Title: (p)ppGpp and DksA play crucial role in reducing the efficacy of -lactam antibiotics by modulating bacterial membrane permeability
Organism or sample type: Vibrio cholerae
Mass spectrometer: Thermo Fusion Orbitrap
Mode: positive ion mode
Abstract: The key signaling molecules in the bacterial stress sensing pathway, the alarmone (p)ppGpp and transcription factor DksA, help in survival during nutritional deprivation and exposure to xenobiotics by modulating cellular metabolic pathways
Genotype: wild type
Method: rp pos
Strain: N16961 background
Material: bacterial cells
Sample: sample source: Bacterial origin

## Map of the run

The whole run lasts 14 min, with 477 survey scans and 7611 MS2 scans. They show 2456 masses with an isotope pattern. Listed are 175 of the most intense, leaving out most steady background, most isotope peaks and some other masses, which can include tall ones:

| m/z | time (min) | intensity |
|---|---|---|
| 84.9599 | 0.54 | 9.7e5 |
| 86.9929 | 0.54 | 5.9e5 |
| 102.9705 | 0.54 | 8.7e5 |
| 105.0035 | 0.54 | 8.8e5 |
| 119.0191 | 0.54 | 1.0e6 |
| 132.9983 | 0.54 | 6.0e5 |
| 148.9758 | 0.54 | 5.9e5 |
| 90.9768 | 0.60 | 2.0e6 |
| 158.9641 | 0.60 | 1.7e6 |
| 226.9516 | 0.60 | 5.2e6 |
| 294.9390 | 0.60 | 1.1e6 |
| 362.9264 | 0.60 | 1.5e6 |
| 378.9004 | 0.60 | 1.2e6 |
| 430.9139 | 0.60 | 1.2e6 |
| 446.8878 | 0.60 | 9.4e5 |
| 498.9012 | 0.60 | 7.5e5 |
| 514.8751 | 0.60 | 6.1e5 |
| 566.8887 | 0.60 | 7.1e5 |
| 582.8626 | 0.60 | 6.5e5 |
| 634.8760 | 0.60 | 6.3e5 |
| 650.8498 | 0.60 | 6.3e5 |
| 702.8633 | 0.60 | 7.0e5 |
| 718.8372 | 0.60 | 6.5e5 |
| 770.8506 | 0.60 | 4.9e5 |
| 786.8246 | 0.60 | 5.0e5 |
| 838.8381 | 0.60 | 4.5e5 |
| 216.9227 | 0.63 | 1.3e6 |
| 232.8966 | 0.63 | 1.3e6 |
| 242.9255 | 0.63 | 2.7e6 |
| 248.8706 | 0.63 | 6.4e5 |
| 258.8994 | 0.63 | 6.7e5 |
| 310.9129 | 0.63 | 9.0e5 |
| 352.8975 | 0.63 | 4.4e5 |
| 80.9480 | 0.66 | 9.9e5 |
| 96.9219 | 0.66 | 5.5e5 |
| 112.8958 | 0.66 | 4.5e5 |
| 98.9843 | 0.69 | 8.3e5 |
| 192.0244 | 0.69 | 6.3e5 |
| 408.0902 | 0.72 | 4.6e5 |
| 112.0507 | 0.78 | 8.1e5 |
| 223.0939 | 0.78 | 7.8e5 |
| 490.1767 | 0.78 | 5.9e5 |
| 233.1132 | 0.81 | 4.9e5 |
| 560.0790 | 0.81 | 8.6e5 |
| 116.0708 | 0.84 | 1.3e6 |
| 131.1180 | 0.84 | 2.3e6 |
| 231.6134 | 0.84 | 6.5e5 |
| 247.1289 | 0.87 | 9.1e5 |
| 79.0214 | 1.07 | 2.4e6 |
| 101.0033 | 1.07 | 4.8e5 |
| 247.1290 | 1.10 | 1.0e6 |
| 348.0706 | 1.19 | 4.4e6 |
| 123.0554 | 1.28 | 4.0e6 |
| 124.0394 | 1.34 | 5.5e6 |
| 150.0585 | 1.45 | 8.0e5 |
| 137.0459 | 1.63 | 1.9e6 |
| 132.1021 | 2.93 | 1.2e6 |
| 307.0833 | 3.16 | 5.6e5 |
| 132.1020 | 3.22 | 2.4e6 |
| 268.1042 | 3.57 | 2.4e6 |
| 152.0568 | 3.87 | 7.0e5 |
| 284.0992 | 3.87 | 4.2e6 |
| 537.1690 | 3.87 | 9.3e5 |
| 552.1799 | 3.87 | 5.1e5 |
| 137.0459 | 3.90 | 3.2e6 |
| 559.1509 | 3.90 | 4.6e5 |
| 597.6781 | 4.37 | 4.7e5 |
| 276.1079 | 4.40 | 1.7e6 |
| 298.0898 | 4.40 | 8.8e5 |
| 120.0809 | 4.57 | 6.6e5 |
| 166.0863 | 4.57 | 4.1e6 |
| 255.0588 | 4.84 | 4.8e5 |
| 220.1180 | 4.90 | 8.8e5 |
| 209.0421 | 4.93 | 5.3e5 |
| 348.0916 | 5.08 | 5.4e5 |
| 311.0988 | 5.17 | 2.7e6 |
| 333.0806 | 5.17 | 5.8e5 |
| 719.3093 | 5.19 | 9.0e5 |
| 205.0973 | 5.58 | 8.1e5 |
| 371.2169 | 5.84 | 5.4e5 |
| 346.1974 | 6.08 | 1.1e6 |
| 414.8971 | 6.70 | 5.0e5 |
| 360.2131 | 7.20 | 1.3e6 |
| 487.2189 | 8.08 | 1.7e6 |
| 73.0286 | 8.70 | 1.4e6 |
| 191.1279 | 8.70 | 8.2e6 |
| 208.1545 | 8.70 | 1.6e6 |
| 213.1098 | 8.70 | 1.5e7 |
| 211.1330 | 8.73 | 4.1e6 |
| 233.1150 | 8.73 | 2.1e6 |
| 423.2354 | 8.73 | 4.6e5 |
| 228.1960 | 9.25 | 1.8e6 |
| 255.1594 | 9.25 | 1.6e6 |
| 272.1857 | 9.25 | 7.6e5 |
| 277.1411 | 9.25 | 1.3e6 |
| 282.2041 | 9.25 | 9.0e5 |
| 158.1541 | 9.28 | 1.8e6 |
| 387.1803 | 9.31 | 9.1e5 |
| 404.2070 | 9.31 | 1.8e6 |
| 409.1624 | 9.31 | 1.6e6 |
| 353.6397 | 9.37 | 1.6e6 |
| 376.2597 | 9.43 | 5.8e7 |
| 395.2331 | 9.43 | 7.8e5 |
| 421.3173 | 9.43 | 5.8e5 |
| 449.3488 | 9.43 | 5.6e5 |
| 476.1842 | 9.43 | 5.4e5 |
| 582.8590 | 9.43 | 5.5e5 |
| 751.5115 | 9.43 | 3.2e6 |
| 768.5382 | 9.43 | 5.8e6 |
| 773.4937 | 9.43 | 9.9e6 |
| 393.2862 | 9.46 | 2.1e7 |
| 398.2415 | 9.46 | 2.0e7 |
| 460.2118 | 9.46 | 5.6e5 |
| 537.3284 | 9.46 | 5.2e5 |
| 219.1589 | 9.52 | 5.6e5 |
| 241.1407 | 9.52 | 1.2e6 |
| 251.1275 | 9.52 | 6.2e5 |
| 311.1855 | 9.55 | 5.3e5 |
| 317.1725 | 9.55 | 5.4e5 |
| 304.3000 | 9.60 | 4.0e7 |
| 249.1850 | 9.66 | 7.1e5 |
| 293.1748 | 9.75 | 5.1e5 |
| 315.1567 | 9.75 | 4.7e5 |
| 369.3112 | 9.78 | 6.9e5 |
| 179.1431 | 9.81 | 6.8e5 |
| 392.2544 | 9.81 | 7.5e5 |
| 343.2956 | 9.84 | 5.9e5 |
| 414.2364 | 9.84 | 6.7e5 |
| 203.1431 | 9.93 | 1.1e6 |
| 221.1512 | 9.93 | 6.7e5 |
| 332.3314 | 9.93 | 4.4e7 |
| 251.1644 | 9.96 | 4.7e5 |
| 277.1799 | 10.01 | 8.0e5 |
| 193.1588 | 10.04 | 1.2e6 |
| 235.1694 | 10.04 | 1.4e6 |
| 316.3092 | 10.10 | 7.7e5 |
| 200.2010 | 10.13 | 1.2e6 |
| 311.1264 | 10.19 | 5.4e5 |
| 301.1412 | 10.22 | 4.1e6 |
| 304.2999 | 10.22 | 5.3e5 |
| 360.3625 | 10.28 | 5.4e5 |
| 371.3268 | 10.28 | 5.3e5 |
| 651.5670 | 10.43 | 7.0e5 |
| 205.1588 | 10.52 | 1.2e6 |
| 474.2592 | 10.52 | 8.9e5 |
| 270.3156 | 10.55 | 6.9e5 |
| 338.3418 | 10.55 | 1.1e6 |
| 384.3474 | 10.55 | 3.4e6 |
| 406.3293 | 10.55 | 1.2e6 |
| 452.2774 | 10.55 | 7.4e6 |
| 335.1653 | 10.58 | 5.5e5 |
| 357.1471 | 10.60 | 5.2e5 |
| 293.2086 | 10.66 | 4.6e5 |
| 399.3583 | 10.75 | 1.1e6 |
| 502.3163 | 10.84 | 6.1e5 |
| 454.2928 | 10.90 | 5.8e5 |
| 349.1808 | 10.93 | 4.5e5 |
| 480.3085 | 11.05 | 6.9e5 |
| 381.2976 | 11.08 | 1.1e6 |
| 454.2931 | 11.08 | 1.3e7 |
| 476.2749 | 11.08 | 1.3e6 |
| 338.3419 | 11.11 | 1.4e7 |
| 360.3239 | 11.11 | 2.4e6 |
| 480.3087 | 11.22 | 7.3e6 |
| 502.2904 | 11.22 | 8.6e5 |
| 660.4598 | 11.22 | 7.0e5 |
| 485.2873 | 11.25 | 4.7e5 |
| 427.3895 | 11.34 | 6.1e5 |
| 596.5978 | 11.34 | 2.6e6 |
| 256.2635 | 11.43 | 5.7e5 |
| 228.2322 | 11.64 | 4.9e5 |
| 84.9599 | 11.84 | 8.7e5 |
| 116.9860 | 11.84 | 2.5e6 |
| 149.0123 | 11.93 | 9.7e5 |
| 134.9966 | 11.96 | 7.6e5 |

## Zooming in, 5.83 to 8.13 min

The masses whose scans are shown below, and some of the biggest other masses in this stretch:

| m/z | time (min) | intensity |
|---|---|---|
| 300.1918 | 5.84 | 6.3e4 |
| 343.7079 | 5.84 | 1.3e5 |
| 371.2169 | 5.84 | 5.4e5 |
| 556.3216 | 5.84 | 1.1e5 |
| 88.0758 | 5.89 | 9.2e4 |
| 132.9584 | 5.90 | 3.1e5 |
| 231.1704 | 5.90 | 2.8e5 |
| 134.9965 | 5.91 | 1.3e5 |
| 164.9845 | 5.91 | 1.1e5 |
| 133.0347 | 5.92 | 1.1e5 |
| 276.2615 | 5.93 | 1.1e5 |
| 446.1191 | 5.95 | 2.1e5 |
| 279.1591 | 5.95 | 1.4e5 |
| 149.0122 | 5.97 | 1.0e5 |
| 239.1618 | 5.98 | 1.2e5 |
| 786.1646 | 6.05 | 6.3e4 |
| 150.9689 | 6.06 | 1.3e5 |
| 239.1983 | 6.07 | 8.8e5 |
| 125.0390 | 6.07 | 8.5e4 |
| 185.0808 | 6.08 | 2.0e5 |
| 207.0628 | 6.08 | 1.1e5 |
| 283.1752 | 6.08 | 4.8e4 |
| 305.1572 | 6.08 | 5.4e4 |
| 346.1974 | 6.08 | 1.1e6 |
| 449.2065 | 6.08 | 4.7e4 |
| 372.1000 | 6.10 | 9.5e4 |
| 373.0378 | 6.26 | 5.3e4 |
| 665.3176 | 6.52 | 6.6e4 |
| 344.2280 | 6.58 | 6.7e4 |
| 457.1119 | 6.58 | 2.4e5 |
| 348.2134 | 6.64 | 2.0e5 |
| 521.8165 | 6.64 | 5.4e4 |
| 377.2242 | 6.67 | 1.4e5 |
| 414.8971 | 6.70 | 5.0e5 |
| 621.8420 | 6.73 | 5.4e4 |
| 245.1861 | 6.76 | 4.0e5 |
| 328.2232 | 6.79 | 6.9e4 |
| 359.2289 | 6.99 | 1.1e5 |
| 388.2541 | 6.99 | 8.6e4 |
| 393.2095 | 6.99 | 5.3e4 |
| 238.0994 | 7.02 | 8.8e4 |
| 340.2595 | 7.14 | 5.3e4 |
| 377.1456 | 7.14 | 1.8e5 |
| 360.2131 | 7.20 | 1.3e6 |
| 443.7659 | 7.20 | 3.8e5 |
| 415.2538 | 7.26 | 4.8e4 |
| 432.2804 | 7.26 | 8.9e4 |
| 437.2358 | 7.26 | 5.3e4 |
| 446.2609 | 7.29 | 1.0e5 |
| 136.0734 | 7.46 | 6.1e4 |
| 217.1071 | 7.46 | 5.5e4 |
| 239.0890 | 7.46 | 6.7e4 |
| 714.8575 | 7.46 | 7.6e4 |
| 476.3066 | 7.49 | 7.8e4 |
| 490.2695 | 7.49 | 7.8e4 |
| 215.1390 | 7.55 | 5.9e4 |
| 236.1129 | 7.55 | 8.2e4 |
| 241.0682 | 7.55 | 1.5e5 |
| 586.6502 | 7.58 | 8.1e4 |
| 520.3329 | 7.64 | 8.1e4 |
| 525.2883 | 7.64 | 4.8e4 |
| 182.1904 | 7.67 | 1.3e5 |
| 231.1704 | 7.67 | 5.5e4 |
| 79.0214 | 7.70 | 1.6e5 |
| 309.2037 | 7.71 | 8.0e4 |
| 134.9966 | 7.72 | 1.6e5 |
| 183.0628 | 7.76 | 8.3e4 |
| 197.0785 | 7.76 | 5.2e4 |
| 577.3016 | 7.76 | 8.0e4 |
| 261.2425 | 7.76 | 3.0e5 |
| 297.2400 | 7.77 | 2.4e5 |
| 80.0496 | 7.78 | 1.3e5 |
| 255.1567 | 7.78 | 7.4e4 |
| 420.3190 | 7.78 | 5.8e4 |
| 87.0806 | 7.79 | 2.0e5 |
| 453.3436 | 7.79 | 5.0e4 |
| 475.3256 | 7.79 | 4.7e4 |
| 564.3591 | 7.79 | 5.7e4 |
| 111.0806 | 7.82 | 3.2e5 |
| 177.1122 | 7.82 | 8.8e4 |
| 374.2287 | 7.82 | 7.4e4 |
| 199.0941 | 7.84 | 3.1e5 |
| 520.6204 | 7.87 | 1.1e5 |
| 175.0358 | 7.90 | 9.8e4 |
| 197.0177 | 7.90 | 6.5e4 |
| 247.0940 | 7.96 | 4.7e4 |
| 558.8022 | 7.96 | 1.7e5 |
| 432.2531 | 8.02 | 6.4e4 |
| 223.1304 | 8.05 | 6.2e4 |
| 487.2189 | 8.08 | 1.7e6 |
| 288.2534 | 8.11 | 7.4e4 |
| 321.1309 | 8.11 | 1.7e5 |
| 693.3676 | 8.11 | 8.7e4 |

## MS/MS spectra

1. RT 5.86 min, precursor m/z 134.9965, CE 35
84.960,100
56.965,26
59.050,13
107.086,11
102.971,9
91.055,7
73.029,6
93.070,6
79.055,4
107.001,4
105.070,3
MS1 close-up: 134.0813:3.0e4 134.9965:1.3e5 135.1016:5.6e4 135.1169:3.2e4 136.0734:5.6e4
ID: Probably not a sample metabolite as such: calcium adduct ion, CaC2H7O4+. Estimated probability 0.78. The spectrum may be mixed.

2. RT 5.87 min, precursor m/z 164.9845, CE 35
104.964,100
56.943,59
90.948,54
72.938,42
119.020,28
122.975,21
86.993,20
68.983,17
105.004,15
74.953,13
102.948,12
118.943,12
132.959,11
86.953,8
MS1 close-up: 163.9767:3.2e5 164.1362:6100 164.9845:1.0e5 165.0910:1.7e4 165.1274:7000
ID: Reads as inorganic or metal-containing ion. Estimated probability 0.80.

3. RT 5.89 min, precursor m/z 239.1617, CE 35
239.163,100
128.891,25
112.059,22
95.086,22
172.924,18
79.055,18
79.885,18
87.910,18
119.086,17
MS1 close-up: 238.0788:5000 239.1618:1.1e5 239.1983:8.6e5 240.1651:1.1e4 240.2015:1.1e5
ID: Reads as siloxane background ion. A better scan would help confirm this. Estimated probability 0.93. The spectrum may be mixed.

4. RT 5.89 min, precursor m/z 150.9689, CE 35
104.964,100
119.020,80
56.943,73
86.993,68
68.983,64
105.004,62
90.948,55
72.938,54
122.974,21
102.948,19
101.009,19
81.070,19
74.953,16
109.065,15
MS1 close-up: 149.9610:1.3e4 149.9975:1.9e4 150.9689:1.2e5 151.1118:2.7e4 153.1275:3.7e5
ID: Probably not a sample metabolite as such: iron adduct ion, FeC2H7O4+. Estimated probability 0.97.

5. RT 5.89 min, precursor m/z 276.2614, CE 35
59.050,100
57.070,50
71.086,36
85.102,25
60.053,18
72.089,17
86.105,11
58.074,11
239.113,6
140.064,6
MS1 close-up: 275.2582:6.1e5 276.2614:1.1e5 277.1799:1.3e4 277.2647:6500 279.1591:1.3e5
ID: Ion C16H35O3+, likely [M+H]+ of C16H34O3; structure open. The selected precursor is its M+1 isotope peak. Estimated probability 0.92.

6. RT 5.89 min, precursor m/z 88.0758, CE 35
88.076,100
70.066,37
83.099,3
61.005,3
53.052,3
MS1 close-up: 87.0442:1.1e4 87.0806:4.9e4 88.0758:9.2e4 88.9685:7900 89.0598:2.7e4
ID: Ion C4H10NO+, likely [M+H]+ of C4H9NO; structure open. Estimated probability 0.84.
Annotated peaks:
  88.076: C4H10NO+ (precursor)
  70.066: C4H8N+ (H2O lost)
Candidates for C4H9NO [M+H]+, with the chance of each:
  2-(1-Aziridinyl)ethanol, OCCN1CC1: 14%
  (1-methylaziridin-2-yl)methanol, CN1CC1CO: 5%
  1-(methylamino)prop-2-en-1-ol, C=CC(O)NC: 4%
  not listed: 77%

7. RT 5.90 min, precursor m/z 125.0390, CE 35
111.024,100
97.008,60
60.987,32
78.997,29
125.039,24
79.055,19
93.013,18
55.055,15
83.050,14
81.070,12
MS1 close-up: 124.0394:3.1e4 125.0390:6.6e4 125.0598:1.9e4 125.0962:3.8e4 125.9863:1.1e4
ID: Probably not a sample metabolite as such: aluminium adduct ion, AlC2H10O4+. Estimated probability 0.86. The spectrum may be mixed.

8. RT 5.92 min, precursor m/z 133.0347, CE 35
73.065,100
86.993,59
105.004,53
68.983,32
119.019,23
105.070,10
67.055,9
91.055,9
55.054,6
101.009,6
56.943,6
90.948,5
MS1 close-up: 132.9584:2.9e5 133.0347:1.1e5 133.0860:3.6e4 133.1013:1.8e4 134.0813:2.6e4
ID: Probably not a sample metabolite as such: magnesium adduct ion, MgC3H9O4+. Estimated probability 0.97. The spectrum may be mixed.

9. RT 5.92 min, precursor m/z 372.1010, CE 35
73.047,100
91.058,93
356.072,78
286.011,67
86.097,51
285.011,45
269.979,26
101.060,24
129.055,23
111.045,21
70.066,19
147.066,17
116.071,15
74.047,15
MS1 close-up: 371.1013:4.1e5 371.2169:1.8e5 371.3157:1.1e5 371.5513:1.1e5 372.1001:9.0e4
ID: Fragments with one fitting formula: 147.066 C6H11O4+, 129.055 C6H9O3+, 116.071 C5H10NO2+, 111.045 C6H7O2+, 101.060 C5H9O2+, 86.097 C5H12N+, 70.066 C4H8N+. The spectrum may be mixed.

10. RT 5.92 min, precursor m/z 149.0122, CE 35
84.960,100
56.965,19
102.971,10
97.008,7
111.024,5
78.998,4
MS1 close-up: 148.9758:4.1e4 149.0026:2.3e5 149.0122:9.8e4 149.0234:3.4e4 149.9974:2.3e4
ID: Probably not a sample metabolite as such: calcium adduct ion, CaC3H9O4+. Estimated probability 0.54. The spectrum may be mixed.

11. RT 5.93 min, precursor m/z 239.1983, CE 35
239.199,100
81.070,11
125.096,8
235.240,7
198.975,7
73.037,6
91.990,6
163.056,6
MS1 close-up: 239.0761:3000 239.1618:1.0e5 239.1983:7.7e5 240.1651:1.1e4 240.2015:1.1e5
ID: Tentative composition C13H28NaO2+. This ion alone may not settle the call.

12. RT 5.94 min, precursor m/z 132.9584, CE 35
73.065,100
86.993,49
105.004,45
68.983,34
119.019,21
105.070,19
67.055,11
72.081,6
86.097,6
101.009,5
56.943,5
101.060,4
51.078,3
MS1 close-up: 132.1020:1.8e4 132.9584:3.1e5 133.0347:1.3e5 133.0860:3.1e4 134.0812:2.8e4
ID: No annotation.

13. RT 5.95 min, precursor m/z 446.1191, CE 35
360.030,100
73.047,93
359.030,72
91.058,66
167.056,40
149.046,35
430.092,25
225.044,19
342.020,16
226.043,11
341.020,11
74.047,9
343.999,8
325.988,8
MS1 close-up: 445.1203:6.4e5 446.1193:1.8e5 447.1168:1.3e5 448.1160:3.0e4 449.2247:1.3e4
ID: Reads as siloxane background ion. Estimated probability 0.95.

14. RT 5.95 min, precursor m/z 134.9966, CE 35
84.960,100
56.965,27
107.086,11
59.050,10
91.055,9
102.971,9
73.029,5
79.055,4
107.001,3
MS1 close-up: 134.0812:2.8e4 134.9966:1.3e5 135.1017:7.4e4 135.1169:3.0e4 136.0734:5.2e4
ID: Probably not a sample metabolite as such: calcium adduct ion, CaC2H7O4+. Estimated probability 0.78. The spectrum may be mixed.

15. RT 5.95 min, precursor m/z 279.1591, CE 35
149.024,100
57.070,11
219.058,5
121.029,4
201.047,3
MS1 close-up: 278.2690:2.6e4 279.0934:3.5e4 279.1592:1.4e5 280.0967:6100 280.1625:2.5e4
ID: [M+H]+ of C16H22O4; probably Dibutyl phthalate, CCCCOC(=O)c1ccccc1C(=O)OCCCC or a near isomer. Estimated probability 0.82. Class: Benzene and substituted derivatives.
Annotated peaks:
  149.024: C8H5O3+
  57.070: C4H9+

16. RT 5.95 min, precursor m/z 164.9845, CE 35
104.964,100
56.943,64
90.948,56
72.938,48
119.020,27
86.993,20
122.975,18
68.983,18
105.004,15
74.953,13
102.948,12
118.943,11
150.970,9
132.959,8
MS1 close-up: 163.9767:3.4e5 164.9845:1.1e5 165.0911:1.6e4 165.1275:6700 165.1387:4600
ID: Reads as inorganic or metal-containing ion. Estimated probability 0.80.

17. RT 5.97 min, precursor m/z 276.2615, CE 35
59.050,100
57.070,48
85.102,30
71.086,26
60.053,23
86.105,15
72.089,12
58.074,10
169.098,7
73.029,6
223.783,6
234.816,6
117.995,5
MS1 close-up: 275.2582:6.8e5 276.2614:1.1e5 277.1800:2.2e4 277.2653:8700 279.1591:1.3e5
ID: Ion C16H35O3+, likely [M+H]+ of C16H34O3; structure open. The selected precursor is its M+1 isotope peak. Estimated probability 0.92.

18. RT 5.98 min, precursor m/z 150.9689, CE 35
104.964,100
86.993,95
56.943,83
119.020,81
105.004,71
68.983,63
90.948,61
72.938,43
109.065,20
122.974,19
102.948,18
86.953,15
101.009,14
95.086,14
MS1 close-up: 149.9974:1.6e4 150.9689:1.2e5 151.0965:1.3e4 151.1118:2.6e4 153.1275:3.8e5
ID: Probably not a sample metabolite as such: iron adduct ion, FeC2H7O4+. Estimated probability 0.97.

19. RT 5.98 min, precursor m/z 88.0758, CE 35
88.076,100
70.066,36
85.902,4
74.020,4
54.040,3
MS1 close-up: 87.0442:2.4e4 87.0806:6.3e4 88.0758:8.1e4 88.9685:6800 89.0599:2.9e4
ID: Ion C4H10NO+, likely [M+H]+ of C4H9NO; structure open. Estimated probability 0.77.
Annotated peaks:
  88.076: C4H10NO+ (precursor)
  70.066: C4H8N+ (H2O lost)
Candidates for C4H9NO [M+H]+, with the chance of each:
  2-(1-Aziridinyl)ethanol, OCCN1CC1: 14%
  1-aminocyclobutan-1-ol, NC1(O)CCC1: 5%
  3-aminobut-3-en-2-ol, C=C(N)C(C)O: 4%
  not listed: 77%

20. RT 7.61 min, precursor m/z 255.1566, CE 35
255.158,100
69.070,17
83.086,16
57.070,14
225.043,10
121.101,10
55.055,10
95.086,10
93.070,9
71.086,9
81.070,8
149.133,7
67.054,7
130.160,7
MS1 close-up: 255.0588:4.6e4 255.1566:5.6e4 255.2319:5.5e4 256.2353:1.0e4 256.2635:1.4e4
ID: Tentative composition C12H24NaO4+. This ion alone may not settle the call. Estimated probability 0.90. The spectrum may be mixed.
Annotated peaks:
  255.158: C12H24NaO4+ (precursor)
  149.133: C11H17+
  121.101: C9H13+
  95.086: C7H11+
  93.070: C7H9+
  83.086: C6H11+
  81.070: C6H9+
  71.086: C5H11+
  69.070: C5H9+
  67.054: C5H7+
  57.070: C4H9+
  55.055: C4H7+

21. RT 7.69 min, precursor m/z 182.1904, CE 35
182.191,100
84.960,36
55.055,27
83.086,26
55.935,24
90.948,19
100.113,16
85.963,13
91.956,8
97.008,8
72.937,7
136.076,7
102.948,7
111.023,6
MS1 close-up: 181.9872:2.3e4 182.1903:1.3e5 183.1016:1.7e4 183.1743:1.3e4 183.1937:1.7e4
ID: Composition C12H24N+; not identified further.

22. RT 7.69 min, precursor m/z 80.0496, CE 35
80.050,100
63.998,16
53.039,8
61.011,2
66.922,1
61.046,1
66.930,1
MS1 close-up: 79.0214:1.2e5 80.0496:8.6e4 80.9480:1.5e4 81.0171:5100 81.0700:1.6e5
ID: Tentative composition C5H6N+.

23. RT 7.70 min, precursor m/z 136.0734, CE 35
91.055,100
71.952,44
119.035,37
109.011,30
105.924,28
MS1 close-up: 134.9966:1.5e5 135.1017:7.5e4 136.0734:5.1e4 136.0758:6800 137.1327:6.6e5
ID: Composition C6H11NNaO+; not identified further. This ion alone may not settle the call. The spectrum may be mixed.

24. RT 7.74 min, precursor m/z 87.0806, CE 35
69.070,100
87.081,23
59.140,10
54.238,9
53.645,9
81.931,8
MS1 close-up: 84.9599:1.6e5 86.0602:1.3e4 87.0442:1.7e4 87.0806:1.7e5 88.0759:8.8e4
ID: Composition C5H11O+; not identified further. A better scan would help confirm this. Estimated probability 0.98.
Annotated peaks:
  87.081: C5H11O+ (precursor)
  69.070: C5H9+ (H2O lost)
Candidates for C5H10O [M+H]+, with the chance of each:
  Cyclopentanol, OC1CCCC1: 13%
  2-methyl-3-buten-2-ol, C=CC(C)(C)O: 4%
  not listed: 83%

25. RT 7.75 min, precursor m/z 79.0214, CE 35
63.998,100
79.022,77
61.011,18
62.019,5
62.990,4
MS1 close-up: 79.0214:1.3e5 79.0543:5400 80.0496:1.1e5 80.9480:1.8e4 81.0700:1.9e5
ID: [M+H]+ of C2H6OS: Dimethyl sulfoxide, C[S+](C)[O-]. Estimated probability 0.90.
Annotated peaks:
  79.022: C2H7OS+ (precursor)
  61.011: C2H5S+ (H2O lost)
Candidates for C2H6OS [M+H]+, with the chance of each:
  Dimethyl sulfoxide, C[S+](C)[O-]: 90%
  not listed: 10%

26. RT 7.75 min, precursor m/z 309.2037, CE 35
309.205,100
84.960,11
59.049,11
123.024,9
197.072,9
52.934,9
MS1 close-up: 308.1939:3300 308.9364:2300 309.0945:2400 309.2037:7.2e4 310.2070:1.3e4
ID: Composition C16H30NaO4+; not identified further. This ion alone may not settle the call.

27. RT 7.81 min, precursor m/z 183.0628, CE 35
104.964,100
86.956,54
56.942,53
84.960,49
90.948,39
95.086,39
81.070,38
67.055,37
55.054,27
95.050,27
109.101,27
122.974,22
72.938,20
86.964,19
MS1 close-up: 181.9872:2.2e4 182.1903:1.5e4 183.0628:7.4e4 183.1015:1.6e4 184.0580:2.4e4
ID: Tentative composition C7H12NaO4+. This spectrum alone may not be enough to confirm it. Some main peaks are unassigned, so the spectrum may be mixed.

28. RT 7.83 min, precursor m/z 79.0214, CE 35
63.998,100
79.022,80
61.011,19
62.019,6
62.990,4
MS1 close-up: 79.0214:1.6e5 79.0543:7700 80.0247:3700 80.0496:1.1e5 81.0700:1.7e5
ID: [M+H]+ of C2H6OS: Dimethyl sulfoxide, C[S+](C)[O-]. Estimated probability 0.90.
Annotated peaks:
  79.022: C2H7OS+ (precursor)
  61.011: C2H5S+ (H2O lost)
Candidates for C2H6OS [M+H]+, with the chance of each:
  Dimethyl sulfoxide, C[S+](C)[O-]: 90%
  not listed: 10%

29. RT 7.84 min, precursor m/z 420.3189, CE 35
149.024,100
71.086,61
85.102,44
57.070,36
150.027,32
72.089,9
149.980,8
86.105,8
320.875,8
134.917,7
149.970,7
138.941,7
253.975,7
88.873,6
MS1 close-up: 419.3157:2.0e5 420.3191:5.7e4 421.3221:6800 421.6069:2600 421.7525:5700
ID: Ion C26H43O4+, likely [M+H]+ of C26H42O4; structure open. Estimated probability 0.93. Class: Benzene and substituted derivatives. The selected precursor is its M+1 isotope peak.

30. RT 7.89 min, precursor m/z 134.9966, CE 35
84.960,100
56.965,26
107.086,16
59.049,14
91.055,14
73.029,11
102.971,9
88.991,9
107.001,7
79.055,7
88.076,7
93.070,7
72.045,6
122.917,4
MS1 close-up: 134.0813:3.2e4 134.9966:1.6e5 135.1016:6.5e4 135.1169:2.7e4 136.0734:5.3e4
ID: Probably not a sample metabolite as such: calcium adduct ion, CaC2H7O4+. Estimated probability 0.78.

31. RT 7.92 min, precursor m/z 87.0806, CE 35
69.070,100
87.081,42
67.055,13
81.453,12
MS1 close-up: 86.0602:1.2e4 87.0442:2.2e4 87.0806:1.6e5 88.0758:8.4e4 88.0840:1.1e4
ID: Ion C5H11O+, likely [M+H]+ of C5H10O; structure open. Estimated probability 0.98.
Annotated peaks:
  87.081: C5H11O+ (precursor)
  69.070: C5H9+ (H2O lost)
Candidates for C5H10O [M+H]+, with the chance of each:
  Cyclopentanol, OC1CCCC1: 25%
  2-Methyltetrahydrofuran, CC1CCCO1: 5%
  Isoprenol, C=C(C)CCO: 4%
  Tetrahydropyran, C1CCOCC1: 3%
  not listed: 63%

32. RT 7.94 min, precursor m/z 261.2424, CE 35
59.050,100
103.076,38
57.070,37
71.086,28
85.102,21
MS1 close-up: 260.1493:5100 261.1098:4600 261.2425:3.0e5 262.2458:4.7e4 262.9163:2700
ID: Ion C15H33O3+, likely [M+H]+ of C15H32O3; structure open. Estimated probability 0.97. Class: Organooxygen compounds.
Annotated peaks:
  103.076: C5H11O2+
  85.102: C6H13+
  71.086: C5H11+
  59.050: C3H7O+
  57.070: C4H9+
Candidates for C15H32O3 [M+H]+, with the chance of each:
  1-[2-(2-methoxyethoxy)ethoxy]decane, CCCCCCCCCCOCCOCCOC: 45%
  not listed: 55%

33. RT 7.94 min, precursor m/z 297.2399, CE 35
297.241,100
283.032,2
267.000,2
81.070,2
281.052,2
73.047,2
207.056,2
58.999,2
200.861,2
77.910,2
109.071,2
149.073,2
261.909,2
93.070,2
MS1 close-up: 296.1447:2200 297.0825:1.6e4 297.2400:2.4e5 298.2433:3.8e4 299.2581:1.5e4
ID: Reads as siloxane background ion. A better scan would help confirm this. Estimated probability 0.93.

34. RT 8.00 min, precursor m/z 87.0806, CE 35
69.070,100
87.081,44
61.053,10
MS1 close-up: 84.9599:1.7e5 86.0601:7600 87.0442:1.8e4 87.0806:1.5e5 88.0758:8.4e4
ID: Composition C5H11O+; not identified further. Estimated probability 1.00.
Annotated peaks:
  87.081: C5H11O+ (precursor)
  69.070: C5H9+ (H2O lost)
Candidates for C5H10O [M+H]+, with the chance of each:
  Cyclopentanol, OC1CCCC1: 9%
  2-methyl-3-buten-2-ol, C=CC(C)(C)O: 7%
  not listed: 84%

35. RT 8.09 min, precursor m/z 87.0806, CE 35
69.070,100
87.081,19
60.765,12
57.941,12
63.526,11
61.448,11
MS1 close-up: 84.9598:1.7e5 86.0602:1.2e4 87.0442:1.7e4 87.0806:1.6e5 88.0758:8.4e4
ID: Composition C5H11O+; not identified further. A better scan would help confirm this. Estimated probability 0.98.
Annotated peaks:
  87.081: C5H11O+ (precursor)
  69.070: C5H9+ (H2O lost)
Candidates for C5H10O [M+H]+, with the chance of each:
  Cyclopentanol, OC1CCCC1: 12%
  2-methyl-3-buten-2-ol, C=CC(C)(C)O: 5%
  not listed: 83%

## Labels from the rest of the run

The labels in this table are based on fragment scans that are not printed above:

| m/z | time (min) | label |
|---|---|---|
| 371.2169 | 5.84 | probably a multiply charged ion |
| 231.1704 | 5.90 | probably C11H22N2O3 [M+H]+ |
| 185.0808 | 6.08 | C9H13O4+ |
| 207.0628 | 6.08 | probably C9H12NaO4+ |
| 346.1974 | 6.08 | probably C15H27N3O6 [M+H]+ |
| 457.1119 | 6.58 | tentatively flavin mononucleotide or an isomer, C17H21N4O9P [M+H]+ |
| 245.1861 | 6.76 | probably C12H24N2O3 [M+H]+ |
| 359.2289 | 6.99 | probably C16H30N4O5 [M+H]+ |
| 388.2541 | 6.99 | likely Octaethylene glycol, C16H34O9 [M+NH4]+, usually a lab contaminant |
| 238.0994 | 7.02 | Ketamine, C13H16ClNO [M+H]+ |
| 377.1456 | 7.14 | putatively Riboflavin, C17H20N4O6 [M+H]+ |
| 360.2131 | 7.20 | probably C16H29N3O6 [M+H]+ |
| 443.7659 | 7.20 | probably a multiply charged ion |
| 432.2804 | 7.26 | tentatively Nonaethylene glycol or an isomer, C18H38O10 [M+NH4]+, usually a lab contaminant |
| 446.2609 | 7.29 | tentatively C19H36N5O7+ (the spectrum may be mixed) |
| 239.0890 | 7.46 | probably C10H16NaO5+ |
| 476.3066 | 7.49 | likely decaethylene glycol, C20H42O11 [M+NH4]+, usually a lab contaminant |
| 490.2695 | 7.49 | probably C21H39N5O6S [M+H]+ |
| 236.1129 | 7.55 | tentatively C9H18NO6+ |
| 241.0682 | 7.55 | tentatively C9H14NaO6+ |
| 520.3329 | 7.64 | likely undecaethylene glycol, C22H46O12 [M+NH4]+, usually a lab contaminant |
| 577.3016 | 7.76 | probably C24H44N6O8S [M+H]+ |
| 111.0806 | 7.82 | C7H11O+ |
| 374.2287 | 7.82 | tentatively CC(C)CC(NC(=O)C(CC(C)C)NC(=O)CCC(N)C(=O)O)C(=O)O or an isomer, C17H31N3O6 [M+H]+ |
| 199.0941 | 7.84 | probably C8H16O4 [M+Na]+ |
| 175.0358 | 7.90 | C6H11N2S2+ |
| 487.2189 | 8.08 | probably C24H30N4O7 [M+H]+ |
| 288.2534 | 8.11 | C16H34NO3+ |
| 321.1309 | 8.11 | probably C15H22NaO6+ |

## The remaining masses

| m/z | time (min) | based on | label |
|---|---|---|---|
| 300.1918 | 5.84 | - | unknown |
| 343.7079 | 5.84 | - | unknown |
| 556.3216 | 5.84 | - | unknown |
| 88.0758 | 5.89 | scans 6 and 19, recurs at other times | probably C4H9NO [M+H]+ (perhaps background, or a peak's tail) |
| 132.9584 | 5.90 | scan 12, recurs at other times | unknown (perhaps background, or a peak's tail) |
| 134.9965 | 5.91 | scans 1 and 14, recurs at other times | probably a calcium adduct ion (perhaps background, or a peak's tail) |
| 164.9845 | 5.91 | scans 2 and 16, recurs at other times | probably an inorganic or metal-containing ion (perhaps background, or a peak's tail) |
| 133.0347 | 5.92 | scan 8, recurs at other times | probably a magnesium adduct ion (perhaps background, or a peak's tail) |
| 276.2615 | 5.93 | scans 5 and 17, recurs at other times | perhaps an isotope peak of C16H35O3+ (perhaps background, or a peak's tail) |
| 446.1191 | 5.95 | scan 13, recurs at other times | probably a siloxane background ion (perhaps background, or a peak's tail) |
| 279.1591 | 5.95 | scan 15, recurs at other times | likely Dibutyl phthalate or an isomer, C16H22O4 [M+H]+, usually a lab contaminant (perhaps background, or a peak's tail) |
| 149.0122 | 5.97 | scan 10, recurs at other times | probably a calcium adduct ion (perhaps background, or a peak's tail) |
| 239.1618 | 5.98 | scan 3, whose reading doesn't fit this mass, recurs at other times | unknown (perhaps background, or a peak's tail) |
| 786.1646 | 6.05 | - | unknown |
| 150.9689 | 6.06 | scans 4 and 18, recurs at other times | probably an iron adduct ion (perhaps background, or a peak's tail) |
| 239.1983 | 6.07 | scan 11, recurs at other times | tentatively C13H28NaO2+ (perhaps background, or a peak's tail) |
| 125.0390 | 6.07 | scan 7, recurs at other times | probably an aluminium adduct ion (perhaps background, or a peak's tail) |
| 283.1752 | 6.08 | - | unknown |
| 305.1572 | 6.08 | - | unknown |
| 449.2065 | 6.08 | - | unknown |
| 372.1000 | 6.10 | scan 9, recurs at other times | unknown (perhaps background, or a peak's tail) |
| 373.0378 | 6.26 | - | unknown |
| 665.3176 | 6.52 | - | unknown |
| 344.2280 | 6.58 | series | probably an ethoxylated polymer, one of a series with steps of C2H4O |
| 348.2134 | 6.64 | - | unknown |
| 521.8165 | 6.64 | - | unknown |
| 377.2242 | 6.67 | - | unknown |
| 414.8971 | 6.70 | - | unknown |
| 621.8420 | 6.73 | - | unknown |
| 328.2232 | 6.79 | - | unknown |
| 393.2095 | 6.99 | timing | probably [M+Na]+ of the molecule that gives 388.2541 (likely Octaethylene glycol), usually a lab contaminant |
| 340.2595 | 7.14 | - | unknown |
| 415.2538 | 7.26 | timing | probably [M+H]+ of the molecule that gives 432.2804 (tentatively Nonaethylene glycol or an isomer), usually a lab contaminant |
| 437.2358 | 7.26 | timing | probably [M+Na]+ of the molecule that gives 432.2804 (tentatively Nonaethylene glycol or an isomer), usually a lab contaminant |
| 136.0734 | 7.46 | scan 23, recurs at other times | probably C6H11NNaO+ (the spectrum may be mixed) (perhaps background, or a peak's tail) |
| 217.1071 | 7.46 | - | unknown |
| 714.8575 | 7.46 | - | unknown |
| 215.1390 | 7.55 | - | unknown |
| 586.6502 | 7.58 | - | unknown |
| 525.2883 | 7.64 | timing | probably [M+Na]+ of the molecule that gives 520.3329 (likely undecaethylene glycol), usually a lab contaminant |
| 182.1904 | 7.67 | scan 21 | probably C12H24N+ |
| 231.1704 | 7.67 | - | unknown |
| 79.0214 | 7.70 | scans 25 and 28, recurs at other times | Dimethyl sulfoxide, C2H6OS [M+H]+, usually a lab contaminant (perhaps background, or a peak's tail) |
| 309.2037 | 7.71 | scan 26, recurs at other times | probably C16H30NaO4+ (perhaps background, or a peak's tail) |
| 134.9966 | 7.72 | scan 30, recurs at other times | probably a calcium adduct ion (perhaps background, or a peak's tail) |
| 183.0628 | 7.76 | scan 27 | tentatively C7H12NaO4+ (the spectrum may be mixed) |
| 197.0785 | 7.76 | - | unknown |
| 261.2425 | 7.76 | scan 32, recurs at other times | probably C15H32O3 [M+H]+ (perhaps background, or a peak's tail) |
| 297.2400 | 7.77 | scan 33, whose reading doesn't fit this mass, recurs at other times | unknown (perhaps background, or a peak's tail) |
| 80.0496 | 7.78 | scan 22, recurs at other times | tentatively C5H6N+ (perhaps background, or a peak's tail) |
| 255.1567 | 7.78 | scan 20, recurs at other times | tentatively C12H24NaO4+ (the spectrum may be mixed) (perhaps background, or a peak's tail) |
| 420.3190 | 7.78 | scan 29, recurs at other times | perhaps an isotope peak of C26H43O4+ (perhaps background, or a peak's tail) |
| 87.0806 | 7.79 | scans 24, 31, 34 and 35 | probably C5H10O [M+H]+ |
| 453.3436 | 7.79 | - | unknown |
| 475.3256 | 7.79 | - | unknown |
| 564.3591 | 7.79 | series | probably an ethoxylated polymer, one of a series with steps of C2H4O |
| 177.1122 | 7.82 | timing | probably [M+H]+ of the molecule that gives 199.0941 (C8H16O4) |
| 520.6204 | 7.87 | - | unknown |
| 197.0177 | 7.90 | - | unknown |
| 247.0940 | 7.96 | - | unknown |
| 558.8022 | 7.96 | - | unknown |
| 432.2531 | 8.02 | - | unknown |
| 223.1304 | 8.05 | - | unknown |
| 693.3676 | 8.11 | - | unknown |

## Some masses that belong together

- At 6.99 min, 2 masses probably come from one molecule, likely Octaethylene glycol (C16H34O9), usually a lab contaminant: 388.2541 [M+NH4]+ and 393.2095 [M+Na]+.
- At 7.26 min, 3 masses probably come from one molecule, tentatively Nonaethylene glycol or an isomer (C18H38O10), usually a lab contaminant: 432.2804 [M+NH4]+, 415.2538 [M+H]+ and 437.2358 [M+Na]+.
- At 7.64 min, 2 masses probably come from one molecule, likely undecaethylene glycol (C22H46O12), usually a lab contaminant: 520.3329 [M+NH4]+ and 525.2883 [M+Na]+.
- At 7.84 min, 2 masses probably come from one molecule, C8H16O4: 199.0941 [M+Na]+ and 177.1122 [M+H]+.